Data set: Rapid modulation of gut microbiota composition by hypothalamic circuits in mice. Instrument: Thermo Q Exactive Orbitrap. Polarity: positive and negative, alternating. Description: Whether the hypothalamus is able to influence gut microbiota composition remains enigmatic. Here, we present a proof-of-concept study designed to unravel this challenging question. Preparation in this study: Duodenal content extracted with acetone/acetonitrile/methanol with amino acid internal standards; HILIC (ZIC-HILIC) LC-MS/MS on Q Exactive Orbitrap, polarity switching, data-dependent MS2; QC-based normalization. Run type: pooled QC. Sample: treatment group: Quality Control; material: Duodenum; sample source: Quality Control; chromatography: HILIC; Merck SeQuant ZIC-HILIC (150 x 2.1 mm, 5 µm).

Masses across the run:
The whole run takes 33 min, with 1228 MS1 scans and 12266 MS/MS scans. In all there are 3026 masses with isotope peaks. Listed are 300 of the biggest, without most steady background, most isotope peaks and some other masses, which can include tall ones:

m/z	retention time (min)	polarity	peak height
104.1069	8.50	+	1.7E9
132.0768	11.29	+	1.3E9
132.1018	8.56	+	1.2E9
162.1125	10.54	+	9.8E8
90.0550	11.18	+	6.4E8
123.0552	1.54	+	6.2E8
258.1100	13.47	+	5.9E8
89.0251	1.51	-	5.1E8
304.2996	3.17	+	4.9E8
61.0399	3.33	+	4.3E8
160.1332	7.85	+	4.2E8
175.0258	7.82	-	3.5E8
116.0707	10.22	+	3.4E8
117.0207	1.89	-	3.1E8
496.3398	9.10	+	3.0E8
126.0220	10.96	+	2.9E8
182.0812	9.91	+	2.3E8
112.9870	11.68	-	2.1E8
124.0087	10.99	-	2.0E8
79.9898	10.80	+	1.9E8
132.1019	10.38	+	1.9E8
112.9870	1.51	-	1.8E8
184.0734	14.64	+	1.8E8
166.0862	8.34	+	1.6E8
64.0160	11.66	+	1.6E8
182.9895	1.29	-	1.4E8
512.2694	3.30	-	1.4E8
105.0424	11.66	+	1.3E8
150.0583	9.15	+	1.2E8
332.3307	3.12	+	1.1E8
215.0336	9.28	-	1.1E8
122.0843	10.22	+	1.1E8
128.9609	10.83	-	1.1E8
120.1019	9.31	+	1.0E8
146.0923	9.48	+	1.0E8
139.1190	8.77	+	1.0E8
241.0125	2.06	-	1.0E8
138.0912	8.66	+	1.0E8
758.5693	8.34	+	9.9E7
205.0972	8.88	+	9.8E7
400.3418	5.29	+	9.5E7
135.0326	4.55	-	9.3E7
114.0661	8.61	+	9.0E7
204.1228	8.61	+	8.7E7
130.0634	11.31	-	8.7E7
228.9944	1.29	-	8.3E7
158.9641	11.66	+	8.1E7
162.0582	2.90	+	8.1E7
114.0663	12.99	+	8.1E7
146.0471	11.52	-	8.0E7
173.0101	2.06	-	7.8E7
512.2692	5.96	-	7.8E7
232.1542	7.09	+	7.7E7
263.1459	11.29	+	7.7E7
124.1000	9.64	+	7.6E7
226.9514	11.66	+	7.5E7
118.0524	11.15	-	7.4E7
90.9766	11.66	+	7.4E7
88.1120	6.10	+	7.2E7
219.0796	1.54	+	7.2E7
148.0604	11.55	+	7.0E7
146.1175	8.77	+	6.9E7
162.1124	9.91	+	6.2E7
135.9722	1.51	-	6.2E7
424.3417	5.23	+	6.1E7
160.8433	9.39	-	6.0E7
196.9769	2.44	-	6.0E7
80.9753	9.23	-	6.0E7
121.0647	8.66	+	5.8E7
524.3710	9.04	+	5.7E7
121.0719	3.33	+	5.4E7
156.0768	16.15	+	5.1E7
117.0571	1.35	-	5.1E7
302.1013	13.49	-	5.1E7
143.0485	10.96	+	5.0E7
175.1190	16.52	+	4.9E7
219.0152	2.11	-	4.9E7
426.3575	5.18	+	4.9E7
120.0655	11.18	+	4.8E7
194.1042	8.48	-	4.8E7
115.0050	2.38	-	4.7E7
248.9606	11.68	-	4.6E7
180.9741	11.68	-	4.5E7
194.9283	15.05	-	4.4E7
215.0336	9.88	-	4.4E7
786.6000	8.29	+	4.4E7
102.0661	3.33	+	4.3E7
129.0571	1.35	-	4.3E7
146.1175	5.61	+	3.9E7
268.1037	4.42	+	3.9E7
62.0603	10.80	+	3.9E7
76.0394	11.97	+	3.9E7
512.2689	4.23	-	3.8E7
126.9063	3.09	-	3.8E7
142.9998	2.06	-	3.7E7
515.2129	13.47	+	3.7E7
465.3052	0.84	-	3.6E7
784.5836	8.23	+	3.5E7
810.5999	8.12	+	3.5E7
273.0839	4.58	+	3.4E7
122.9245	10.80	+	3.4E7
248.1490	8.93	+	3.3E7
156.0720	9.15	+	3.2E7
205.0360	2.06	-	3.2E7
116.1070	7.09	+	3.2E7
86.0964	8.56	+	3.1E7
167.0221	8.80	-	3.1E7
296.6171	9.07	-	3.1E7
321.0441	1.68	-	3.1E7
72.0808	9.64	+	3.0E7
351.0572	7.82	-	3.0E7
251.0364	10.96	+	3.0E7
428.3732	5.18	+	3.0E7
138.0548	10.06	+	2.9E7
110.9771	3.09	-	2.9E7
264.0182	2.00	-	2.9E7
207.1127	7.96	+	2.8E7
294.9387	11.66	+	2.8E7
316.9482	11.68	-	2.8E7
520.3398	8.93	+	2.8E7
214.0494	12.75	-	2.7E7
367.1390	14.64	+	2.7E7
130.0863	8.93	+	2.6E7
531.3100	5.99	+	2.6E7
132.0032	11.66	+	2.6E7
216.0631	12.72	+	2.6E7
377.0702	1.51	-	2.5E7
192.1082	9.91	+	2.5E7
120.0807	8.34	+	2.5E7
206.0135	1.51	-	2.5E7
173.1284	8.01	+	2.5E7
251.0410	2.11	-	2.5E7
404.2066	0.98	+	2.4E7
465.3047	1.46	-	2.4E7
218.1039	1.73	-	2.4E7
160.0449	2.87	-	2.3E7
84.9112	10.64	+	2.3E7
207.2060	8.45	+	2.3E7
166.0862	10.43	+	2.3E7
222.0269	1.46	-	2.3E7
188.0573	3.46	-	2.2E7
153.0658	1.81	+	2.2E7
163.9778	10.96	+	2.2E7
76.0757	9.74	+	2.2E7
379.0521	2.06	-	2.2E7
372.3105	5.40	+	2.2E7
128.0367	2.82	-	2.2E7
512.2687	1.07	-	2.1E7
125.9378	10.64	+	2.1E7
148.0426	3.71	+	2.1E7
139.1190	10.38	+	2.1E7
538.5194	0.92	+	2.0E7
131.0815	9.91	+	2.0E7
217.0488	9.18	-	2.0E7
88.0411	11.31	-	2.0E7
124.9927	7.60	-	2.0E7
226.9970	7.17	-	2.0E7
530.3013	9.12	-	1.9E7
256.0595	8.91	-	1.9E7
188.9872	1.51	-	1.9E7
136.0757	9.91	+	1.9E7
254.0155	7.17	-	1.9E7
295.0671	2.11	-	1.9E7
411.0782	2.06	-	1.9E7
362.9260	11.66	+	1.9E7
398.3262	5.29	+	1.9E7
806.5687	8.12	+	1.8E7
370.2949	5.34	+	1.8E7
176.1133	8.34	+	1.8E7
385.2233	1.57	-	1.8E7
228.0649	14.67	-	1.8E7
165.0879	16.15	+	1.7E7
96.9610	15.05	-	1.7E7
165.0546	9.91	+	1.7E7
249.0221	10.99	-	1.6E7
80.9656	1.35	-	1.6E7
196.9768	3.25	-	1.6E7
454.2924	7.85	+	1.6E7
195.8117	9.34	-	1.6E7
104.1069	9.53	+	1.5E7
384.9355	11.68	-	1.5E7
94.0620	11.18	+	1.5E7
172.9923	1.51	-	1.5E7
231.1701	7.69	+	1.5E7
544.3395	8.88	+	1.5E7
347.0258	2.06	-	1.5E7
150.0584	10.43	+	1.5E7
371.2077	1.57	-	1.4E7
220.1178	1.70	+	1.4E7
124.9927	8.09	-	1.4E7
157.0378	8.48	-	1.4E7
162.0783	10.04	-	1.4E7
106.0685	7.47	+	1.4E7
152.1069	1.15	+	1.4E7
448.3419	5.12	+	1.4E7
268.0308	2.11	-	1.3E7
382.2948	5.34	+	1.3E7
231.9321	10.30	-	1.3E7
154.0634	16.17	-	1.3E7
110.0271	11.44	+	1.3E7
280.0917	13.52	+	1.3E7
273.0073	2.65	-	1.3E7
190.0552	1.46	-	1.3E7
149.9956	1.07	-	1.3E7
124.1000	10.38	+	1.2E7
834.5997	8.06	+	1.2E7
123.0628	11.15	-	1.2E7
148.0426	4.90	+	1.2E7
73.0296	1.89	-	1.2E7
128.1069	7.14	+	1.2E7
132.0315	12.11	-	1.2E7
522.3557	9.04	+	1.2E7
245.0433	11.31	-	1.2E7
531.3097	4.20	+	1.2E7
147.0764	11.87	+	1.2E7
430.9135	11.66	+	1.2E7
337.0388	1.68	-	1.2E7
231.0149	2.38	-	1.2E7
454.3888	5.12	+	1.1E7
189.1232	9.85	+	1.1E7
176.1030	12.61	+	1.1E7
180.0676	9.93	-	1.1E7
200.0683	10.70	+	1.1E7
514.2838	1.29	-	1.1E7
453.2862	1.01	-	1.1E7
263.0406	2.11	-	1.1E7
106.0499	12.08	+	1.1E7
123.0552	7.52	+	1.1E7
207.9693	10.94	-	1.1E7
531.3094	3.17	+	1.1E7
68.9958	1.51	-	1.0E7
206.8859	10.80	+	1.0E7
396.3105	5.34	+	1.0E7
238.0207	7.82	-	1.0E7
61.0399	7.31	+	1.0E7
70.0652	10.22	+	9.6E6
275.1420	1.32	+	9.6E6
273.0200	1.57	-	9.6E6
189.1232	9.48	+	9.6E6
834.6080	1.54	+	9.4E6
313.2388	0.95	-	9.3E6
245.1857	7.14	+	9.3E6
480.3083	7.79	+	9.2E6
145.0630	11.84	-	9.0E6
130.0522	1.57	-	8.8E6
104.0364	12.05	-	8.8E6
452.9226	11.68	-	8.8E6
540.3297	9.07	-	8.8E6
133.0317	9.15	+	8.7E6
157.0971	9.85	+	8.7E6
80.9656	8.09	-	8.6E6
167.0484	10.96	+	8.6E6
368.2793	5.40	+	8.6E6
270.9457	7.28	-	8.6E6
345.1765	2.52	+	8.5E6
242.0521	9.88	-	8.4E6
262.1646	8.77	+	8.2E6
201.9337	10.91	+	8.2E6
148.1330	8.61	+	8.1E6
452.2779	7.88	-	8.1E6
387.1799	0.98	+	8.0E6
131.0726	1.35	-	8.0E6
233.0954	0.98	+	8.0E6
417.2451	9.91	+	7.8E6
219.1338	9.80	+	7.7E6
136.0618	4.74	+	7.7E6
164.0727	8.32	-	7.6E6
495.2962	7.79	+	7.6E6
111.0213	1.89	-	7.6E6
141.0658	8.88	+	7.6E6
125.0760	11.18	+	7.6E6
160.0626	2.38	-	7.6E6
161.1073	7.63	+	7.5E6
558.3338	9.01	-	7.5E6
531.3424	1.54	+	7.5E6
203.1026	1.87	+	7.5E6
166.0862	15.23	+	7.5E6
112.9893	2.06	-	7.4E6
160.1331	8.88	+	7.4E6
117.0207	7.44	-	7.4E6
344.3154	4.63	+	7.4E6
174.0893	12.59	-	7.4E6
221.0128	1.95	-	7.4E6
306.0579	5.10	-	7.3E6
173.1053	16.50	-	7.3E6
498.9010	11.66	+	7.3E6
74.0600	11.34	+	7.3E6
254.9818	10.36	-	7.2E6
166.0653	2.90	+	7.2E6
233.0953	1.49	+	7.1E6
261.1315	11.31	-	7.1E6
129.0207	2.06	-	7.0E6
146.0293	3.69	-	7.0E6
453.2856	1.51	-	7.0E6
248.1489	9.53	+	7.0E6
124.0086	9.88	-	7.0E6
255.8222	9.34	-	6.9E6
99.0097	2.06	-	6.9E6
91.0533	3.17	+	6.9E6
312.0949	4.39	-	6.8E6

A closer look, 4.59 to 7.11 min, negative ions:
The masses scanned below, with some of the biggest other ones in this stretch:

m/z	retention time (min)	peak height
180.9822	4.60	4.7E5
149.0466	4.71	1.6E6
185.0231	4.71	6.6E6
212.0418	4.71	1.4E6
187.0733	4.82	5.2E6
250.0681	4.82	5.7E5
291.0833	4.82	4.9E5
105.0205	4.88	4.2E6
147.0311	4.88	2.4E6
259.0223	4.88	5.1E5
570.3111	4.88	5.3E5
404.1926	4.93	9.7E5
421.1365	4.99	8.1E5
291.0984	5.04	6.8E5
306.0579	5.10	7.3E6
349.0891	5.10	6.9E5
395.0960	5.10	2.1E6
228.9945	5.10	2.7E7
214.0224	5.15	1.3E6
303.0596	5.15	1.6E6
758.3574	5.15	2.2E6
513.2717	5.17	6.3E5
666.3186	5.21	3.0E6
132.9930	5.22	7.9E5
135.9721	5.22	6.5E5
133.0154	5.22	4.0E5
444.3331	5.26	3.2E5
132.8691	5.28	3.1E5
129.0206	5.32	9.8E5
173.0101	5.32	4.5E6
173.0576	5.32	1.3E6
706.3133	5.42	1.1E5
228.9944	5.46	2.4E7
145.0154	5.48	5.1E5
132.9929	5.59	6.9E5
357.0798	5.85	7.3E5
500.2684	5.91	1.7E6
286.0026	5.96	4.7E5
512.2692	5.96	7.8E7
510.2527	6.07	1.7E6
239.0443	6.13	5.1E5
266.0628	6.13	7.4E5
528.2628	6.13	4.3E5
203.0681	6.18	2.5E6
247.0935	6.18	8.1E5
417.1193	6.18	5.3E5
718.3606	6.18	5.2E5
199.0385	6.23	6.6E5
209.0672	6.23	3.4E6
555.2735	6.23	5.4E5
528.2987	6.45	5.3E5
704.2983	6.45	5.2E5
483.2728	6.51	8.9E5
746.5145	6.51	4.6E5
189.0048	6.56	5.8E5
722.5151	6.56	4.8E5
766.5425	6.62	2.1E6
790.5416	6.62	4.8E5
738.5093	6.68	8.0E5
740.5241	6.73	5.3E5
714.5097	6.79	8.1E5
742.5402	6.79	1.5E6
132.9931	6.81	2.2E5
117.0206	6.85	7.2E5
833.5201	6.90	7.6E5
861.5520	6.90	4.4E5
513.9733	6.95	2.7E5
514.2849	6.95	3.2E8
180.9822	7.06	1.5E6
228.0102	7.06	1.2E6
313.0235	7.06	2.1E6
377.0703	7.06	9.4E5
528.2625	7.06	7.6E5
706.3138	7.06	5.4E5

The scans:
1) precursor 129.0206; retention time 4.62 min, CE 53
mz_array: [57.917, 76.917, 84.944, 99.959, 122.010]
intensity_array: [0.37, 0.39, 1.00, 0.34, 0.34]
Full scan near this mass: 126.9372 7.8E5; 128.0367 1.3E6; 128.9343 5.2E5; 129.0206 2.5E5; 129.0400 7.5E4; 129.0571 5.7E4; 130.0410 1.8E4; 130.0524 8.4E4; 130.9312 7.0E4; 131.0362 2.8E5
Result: Reads as inorganic or metal-containing ion. Estimated probability 0.65. The spectrum may be mixed.

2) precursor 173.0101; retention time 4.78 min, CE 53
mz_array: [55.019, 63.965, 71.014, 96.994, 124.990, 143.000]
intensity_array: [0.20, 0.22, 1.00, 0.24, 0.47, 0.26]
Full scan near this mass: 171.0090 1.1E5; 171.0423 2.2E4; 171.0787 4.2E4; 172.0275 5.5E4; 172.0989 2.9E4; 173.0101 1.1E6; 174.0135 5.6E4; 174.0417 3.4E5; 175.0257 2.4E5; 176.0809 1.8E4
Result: Precursor loses CH2O to 143.000. [M-H]- of C6H6O6; a weak lead is Dehydroascorbic acid, O=C1OC(C(O)CO)C(=O)C1=O or something close to it. Estimated probability 0.51.
Possible structures for C6H6O6 [M-H]- (probability): Dehydroascorbic acid, O=C1OC(C(O)CO)C(=O)C1=O 22%; not listed 78%

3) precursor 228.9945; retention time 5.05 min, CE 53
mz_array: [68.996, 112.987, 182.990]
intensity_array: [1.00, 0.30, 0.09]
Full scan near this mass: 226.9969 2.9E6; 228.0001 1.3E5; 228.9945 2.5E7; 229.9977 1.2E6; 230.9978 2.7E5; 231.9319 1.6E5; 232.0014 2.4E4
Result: Ion formula probably C4H3F6O4-. Estimated probability 0.84.

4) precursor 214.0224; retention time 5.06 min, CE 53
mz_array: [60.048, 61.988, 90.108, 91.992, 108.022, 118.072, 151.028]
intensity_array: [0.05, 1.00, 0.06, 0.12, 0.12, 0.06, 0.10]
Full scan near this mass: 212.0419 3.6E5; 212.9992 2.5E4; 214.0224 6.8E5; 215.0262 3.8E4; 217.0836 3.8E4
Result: Not annotated.

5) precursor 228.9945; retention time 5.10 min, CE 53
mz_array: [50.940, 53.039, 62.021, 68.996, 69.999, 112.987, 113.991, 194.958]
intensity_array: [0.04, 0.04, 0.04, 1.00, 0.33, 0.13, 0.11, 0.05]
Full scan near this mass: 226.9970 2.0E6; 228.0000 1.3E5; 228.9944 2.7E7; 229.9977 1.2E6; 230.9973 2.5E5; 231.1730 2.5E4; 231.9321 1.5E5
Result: Ion formula C4H3F6O4-; adduct and structure open. Estimated probability 0.97. Class: Organooxygen compounds. A better scan would help confirm this.

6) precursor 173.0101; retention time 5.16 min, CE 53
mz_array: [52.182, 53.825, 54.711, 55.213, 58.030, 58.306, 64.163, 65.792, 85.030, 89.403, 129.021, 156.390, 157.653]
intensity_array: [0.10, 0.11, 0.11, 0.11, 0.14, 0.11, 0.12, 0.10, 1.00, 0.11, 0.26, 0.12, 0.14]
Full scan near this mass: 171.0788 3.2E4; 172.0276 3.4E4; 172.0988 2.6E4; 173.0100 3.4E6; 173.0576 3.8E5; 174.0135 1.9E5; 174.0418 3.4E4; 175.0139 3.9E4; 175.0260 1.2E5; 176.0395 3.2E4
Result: Precursor loses CO2 to 129.021. Likely formula C6H6O6 ([M-H]-, ion C6H5O6-).

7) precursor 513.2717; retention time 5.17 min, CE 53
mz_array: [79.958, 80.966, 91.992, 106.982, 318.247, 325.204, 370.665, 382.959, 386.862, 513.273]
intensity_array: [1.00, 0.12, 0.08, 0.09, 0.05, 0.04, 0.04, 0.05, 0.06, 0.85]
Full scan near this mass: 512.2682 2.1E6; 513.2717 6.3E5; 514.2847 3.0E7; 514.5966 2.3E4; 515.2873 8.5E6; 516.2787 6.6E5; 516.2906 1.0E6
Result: Likely formula C26H43NO7S ([M-H]-, ion C26H42NO7S-). Estimated probability 0.89. Class: Steroids and steroid derivatives. The selected precursor is its M+1 isotope peak.

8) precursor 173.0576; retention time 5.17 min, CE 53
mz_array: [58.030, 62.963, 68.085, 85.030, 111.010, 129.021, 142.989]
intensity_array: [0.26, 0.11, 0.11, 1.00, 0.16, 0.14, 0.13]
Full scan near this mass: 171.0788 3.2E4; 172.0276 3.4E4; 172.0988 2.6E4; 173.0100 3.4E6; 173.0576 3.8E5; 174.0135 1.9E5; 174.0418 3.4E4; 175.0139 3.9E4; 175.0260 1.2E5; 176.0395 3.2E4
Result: Assigned ions: 85.030 C4H5O2-, 58.030 C2H4NO-. Ion formula probably C6H9N2O4-. Estimated probability 0.78. The spectrum may be mixed.

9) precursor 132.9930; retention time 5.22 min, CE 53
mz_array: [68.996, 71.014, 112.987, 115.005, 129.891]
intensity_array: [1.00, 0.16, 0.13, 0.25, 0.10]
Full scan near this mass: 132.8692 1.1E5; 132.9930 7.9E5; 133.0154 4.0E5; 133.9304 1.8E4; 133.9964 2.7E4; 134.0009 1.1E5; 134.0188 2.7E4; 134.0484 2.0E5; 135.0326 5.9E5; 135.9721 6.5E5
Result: Precursor loses HF to 112.987. Fragments with one fitting formula: 71.014 C3H3O2-.

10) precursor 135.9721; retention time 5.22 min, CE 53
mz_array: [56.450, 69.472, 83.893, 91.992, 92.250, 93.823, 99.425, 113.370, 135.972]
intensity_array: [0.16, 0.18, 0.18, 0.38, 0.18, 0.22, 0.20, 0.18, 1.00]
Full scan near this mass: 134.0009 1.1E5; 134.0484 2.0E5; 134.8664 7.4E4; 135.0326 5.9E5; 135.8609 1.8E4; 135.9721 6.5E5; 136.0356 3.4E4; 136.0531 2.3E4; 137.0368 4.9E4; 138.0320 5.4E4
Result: Reads as inorganic or metal-containing ion. A better scan would help confirm this. Estimated probability 0.78.

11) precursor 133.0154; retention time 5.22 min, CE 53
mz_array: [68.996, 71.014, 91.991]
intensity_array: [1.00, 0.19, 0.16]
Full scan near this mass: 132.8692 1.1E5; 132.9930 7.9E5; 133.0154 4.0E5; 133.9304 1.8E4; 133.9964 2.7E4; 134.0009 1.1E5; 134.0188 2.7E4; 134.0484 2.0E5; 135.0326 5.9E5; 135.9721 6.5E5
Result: Ion formula probably C5HN4O-. A better scan would help confirm this. Some main peaks are unassigned, so the spectrum may be mixed. The spectrum may be mixed.

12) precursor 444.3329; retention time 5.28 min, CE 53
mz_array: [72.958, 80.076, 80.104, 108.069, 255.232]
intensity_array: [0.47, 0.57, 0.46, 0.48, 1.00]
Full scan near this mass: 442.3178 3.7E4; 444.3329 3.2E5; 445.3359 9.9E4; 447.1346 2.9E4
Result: Ion formula probably C24H46NO6-. Some main peaks are unassigned, so the spectrum may be mixed.

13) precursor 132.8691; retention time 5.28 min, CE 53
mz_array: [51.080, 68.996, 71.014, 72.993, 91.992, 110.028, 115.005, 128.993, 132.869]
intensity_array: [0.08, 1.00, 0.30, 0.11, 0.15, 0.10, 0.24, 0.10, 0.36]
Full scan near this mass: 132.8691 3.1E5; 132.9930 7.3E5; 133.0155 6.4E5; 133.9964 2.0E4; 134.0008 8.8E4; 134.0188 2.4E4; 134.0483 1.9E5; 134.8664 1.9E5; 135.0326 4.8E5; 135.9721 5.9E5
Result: Unassigned. The spectrum may be mixed.

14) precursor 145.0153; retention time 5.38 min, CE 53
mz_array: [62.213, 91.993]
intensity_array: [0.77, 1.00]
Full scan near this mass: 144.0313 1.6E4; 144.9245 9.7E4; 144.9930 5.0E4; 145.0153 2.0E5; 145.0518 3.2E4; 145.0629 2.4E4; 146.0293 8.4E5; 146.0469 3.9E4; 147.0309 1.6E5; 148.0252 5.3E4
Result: Reads as inorganic or metal-containing ion. A better scan would help confirm this. Estimated probability 0.78. The spectrum may be mixed.

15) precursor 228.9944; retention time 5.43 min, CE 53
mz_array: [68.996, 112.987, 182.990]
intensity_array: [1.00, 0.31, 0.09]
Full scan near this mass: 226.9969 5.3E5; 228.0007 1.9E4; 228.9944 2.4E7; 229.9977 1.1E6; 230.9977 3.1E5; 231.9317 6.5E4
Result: Peaks explained: 182.990 C3HF6O2-, 68.996 CF3-. Ion formula probably C4H3F6O4-. Estimated probability 0.84.

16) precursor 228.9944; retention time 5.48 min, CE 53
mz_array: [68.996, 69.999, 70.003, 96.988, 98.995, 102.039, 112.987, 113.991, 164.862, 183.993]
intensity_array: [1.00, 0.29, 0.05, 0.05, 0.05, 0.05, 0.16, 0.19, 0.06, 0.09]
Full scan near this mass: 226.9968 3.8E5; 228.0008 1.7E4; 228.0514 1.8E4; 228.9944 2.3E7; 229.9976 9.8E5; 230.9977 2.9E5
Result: Ion formula C4H3F6O4-; adduct and structure open. Estimated probability 0.96. Class: Organooxygen compounds. A better scan would help confirm this.

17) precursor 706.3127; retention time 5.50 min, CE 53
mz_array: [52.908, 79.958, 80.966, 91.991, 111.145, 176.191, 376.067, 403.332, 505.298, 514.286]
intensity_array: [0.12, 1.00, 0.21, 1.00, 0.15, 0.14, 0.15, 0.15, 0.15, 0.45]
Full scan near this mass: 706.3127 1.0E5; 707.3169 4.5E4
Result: Ranked ion formulas (unconfirmed): C39H46F2N3O5S-, score 0.44.

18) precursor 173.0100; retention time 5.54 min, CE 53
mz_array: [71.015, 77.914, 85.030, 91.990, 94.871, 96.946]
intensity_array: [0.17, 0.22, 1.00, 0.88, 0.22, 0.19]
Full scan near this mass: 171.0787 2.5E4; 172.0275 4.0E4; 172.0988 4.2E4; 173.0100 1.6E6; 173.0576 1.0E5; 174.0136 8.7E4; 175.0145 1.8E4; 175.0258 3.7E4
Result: Ion formula probably C6H5O6-. Estimated probability 0.72.

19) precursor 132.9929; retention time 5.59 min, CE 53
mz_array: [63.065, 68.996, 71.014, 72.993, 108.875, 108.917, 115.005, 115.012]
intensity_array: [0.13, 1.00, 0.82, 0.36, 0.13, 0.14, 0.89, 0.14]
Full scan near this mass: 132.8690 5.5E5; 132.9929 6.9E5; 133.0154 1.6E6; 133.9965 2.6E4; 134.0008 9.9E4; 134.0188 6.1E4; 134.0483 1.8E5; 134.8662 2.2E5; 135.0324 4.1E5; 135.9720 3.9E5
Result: Ion formula probably C7HO3-. A better scan would help confirm this. Some main peaks are unassigned, so the spectrum may be mixed. The spectrum may be mixed.

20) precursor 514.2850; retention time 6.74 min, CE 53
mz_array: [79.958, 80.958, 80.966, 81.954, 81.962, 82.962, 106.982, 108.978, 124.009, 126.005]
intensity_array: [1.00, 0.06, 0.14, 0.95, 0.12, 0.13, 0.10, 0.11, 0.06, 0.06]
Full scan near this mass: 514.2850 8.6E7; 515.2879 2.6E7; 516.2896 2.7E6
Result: Likely Taurocholic acid, CC(CCC(=O)NCCS(=O)(=O)O)C1CCC2C3C(O)CC4CC(O)CCC4(C)C3CC(O)C12C or a close isomer (C26H45NO7S, [M-H]-).

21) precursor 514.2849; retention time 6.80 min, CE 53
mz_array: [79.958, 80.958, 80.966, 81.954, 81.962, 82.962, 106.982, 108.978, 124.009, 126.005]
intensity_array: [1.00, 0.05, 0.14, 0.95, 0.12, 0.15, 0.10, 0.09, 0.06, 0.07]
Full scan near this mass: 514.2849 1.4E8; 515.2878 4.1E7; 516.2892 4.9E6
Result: Assigned product ions: 126.005 CH4NO6-, 80.966 HO3S-. Likely Taurocholic acid, CC(CCC(=O)NCCS(=O)(=O)O)C1CCC2C3C(O)CC4CC(O)CCC4(C)C3CC(O)C12C or a close isomer (C26H45NO7S, [M-H]-). Some main peaks are unassigned, so the spectrum may be mixed.

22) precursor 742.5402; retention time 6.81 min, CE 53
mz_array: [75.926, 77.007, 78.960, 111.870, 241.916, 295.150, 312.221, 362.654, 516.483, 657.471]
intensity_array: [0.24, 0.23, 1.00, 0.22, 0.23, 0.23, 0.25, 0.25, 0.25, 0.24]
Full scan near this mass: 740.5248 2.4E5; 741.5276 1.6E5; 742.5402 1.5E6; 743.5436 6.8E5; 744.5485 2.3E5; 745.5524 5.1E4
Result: Ion formula probably C41H77NO8P-. A better scan would help confirm this.

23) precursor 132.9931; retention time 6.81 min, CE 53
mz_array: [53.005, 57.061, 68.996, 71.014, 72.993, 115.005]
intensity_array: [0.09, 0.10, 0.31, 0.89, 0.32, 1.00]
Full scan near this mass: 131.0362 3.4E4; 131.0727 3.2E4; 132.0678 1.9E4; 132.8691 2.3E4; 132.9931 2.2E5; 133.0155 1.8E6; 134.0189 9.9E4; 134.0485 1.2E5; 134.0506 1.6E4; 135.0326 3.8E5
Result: Fragments with one fitting formula: 71.014 C3H3O2-. The spectrum may be mixed.

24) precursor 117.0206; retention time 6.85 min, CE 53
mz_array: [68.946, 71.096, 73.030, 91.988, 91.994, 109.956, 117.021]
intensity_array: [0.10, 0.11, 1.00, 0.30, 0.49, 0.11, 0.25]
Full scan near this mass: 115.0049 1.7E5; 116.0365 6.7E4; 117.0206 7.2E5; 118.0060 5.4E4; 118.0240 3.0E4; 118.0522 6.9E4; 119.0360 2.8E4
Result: Precursor loses CO2 to 73.030. Fragments with one fitting formula: 73.030 C3H5O2-.

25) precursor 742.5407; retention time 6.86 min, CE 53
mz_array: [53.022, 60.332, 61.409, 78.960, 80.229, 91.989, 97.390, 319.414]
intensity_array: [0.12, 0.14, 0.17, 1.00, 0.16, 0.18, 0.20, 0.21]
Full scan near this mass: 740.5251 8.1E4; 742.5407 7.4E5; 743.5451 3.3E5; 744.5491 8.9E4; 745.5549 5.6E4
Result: Ion formula probably C41H77NO8P-. A better scan would help confirm this.

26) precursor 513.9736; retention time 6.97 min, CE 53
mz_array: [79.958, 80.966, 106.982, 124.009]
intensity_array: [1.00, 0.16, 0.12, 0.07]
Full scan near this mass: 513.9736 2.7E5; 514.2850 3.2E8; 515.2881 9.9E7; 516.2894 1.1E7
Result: Reads as inorganic or metal-containing ion. Estimated probability 0.80. The spectrum may be mixed.

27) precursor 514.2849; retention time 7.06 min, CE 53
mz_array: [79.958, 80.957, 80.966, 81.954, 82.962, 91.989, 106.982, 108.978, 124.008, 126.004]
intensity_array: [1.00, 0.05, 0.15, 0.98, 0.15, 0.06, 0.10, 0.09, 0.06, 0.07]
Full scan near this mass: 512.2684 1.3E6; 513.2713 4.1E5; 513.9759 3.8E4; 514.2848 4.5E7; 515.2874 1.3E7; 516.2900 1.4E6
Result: Fragments: 126.004 CH4NO6-, 106.982 C2H3O3S-, 80.966 HO3S-. Likely formula C26H45NO7S ([M-H]-, ion C26H44NO7S-). Estimated probability 0.85. Class: Steroids and steroid derivatives.
Possible structures for C26H45NO7S [M-H]- (probability): taurohyocholic acid, CC(CCC(=O)NCCS(=O)(=O)O)C1CCC2C3C(O)C(O)C4CC(O)CCC4(C)C3CCC12C 7%; Taurocholic acid, CC(CCC(=O)NCCS(=O)(=O)O)C1CCC2C3C(O)CC4CC(O)CCC4(C)C3CC(O)C12C 6%; CC(CCC(=O)NCCS(=O)(=O)O)C1CCC2C3(O)CCC4CC(O)CCC4(C)C3CC(O)C12C 4%; not listed 83%

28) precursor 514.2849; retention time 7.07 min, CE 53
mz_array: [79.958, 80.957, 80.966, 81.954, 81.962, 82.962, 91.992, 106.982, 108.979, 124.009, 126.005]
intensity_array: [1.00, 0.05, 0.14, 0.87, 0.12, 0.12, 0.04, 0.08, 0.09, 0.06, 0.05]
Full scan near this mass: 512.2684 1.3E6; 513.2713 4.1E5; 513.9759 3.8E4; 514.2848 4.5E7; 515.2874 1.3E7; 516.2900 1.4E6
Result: Fragment formulas: 126.005 CH4NO6-, 80.966 HO3S-. Likely formula C26H45NO7S ([M-H]-, ion C26H44NO7S-). Estimated probability 0.85. Class: Steroids and steroid derivatives.
Possible structures for C26H45NO7S [M-H]- (probability): taurohyocholic acid, CC(CCC(=O)NCCS(=O)(=O)O)C1CCC2C3C(O)C(O)C4CC(O)CCC4(C)C3CCC12C 7%; Taurocholic acid, CC(CCC(=O)NCCS(=O)(=O)O)C1CCC2C3C(O)CC4CC(O)CCC4(C)C3CC(O)C12C 6%; CC(CCC(=O)NCCS(=O)(=O)O)C1CCC2C3(O)CCC4CC(O)CCC4(C)C3CC(O)C12C 4%; not listed 83%

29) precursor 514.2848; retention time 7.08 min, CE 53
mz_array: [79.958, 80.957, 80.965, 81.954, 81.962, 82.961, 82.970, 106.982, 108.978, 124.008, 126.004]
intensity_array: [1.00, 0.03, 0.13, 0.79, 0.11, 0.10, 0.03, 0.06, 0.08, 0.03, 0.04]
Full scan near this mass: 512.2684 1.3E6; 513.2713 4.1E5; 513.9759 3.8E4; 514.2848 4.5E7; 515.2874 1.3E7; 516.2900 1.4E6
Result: Fragment formulas: 126.004 CH4NO6-, 80.965 HO3S-. Likely formula C26H45NO7S ([M-H]-, ion C26H44NO7S-). Estimated probability 0.85. Class: Steroids and steroid derivatives.
Possible structures for C26H45NO7S [M-H]- (probability): taurohyocholic acid, CC(CCC(=O)NCCS(=O)(=O)O)C1CCC2C3C(O)C(O)C4CC(O)CCC4(C)C3CCC12C 7%; Taurocholic acid, CC(CCC(=O)NCCS(=O)(=O)O)C1CCC2C3C(O)CC4CC(O)CCC4(C)C3CC(O)C12C 6%; CC(CCC(=O)NCCS(=O)(=O)O)C1CCC2C3(O)CCC4CC(O)CCC4(C)C3CC(O)C12C 4%; not listed 83%

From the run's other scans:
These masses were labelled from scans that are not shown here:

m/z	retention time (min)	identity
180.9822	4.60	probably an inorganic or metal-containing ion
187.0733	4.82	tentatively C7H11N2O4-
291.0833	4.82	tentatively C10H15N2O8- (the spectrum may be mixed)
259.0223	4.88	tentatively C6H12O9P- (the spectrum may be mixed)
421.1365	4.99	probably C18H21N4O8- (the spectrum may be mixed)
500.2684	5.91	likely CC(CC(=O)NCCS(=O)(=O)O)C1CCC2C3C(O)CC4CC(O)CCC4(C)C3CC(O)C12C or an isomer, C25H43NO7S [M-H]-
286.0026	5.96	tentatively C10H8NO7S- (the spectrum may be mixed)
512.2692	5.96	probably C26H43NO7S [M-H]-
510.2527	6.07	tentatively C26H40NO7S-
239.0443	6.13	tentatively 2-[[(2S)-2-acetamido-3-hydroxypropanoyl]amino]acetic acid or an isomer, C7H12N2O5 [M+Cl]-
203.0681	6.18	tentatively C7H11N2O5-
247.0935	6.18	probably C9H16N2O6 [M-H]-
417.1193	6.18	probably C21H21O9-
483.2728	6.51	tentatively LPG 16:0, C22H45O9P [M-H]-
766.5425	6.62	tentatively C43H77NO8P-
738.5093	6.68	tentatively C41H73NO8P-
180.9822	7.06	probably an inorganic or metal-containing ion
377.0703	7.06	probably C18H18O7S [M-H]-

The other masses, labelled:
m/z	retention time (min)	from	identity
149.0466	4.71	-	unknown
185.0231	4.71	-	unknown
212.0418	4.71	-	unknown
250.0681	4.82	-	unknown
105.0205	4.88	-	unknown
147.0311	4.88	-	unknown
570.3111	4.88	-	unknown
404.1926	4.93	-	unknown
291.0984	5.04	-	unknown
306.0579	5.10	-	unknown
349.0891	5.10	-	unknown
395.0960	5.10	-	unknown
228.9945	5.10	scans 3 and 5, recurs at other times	tentatively C4H3F6O4- (perhaps background, or a peak's tail)
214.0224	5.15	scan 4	unknown
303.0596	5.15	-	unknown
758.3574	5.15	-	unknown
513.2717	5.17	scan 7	perhaps an isotope peak of C26H42NO7S-
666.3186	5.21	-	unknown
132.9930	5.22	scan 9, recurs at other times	unknown (perhaps background, or a peak's tail)
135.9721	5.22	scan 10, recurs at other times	probably an inorganic or metal-containing ion (perhaps background, or a peak's tail)
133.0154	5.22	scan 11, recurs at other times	tentatively C5HN4O- (the spectrum may be mixed) (perhaps background, or a peak's tail)
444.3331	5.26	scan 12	tentatively C24H46NO6- (the spectrum may be mixed)
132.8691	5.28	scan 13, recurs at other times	unknown (perhaps background, or a peak's tail)
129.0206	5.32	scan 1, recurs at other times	probably an inorganic or metal-containing ion (perhaps background, or a peak's tail)
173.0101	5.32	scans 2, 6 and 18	tentatively Dehydroascorbic acid or an isomer, C6H6O6 [M-H]-
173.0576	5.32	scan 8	tentatively C6H9N2O4- (the spectrum may be mixed)
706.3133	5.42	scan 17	unknown
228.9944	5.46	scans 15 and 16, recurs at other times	tentatively C4H3F6O4- (perhaps background, or a peak's tail)
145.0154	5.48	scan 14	probably an inorganic or metal-containing ion
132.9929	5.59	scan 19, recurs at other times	tentatively C7HO3- (the spectrum may be mixed) (perhaps background, or a peak's tail)
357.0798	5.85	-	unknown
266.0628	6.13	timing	probably [M+NO3]- of the molecule that gives 239.0443 (C7H12N2O5)
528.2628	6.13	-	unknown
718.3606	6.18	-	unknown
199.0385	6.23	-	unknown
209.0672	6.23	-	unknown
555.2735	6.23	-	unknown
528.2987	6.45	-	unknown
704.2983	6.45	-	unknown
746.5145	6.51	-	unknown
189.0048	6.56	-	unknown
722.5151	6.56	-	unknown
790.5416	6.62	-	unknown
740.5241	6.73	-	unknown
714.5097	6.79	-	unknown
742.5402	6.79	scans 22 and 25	tentatively C41H77NO8P-
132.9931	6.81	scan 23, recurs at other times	unknown (perhaps background, or a peak's tail)
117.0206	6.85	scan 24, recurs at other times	unknown (perhaps background, or a peak's tail)
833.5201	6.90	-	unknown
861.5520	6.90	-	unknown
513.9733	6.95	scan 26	probably an inorganic or metal-containing ion
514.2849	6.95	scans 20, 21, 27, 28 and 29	likely Taurocholic acid or an isomer, C26H45NO7S [M-H]-
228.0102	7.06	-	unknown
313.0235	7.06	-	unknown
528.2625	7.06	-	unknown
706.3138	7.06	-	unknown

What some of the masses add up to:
- At 6.13 min, 2 masses probably come from one molecule, tentatively 2-[[(2S)-2-acetamido-3-hydroxypropanoyl]amino]acetic acid or an isomer (C7H12N2O5): 239.0443 [M+Cl]- and 266.0628 [M+NO3]-.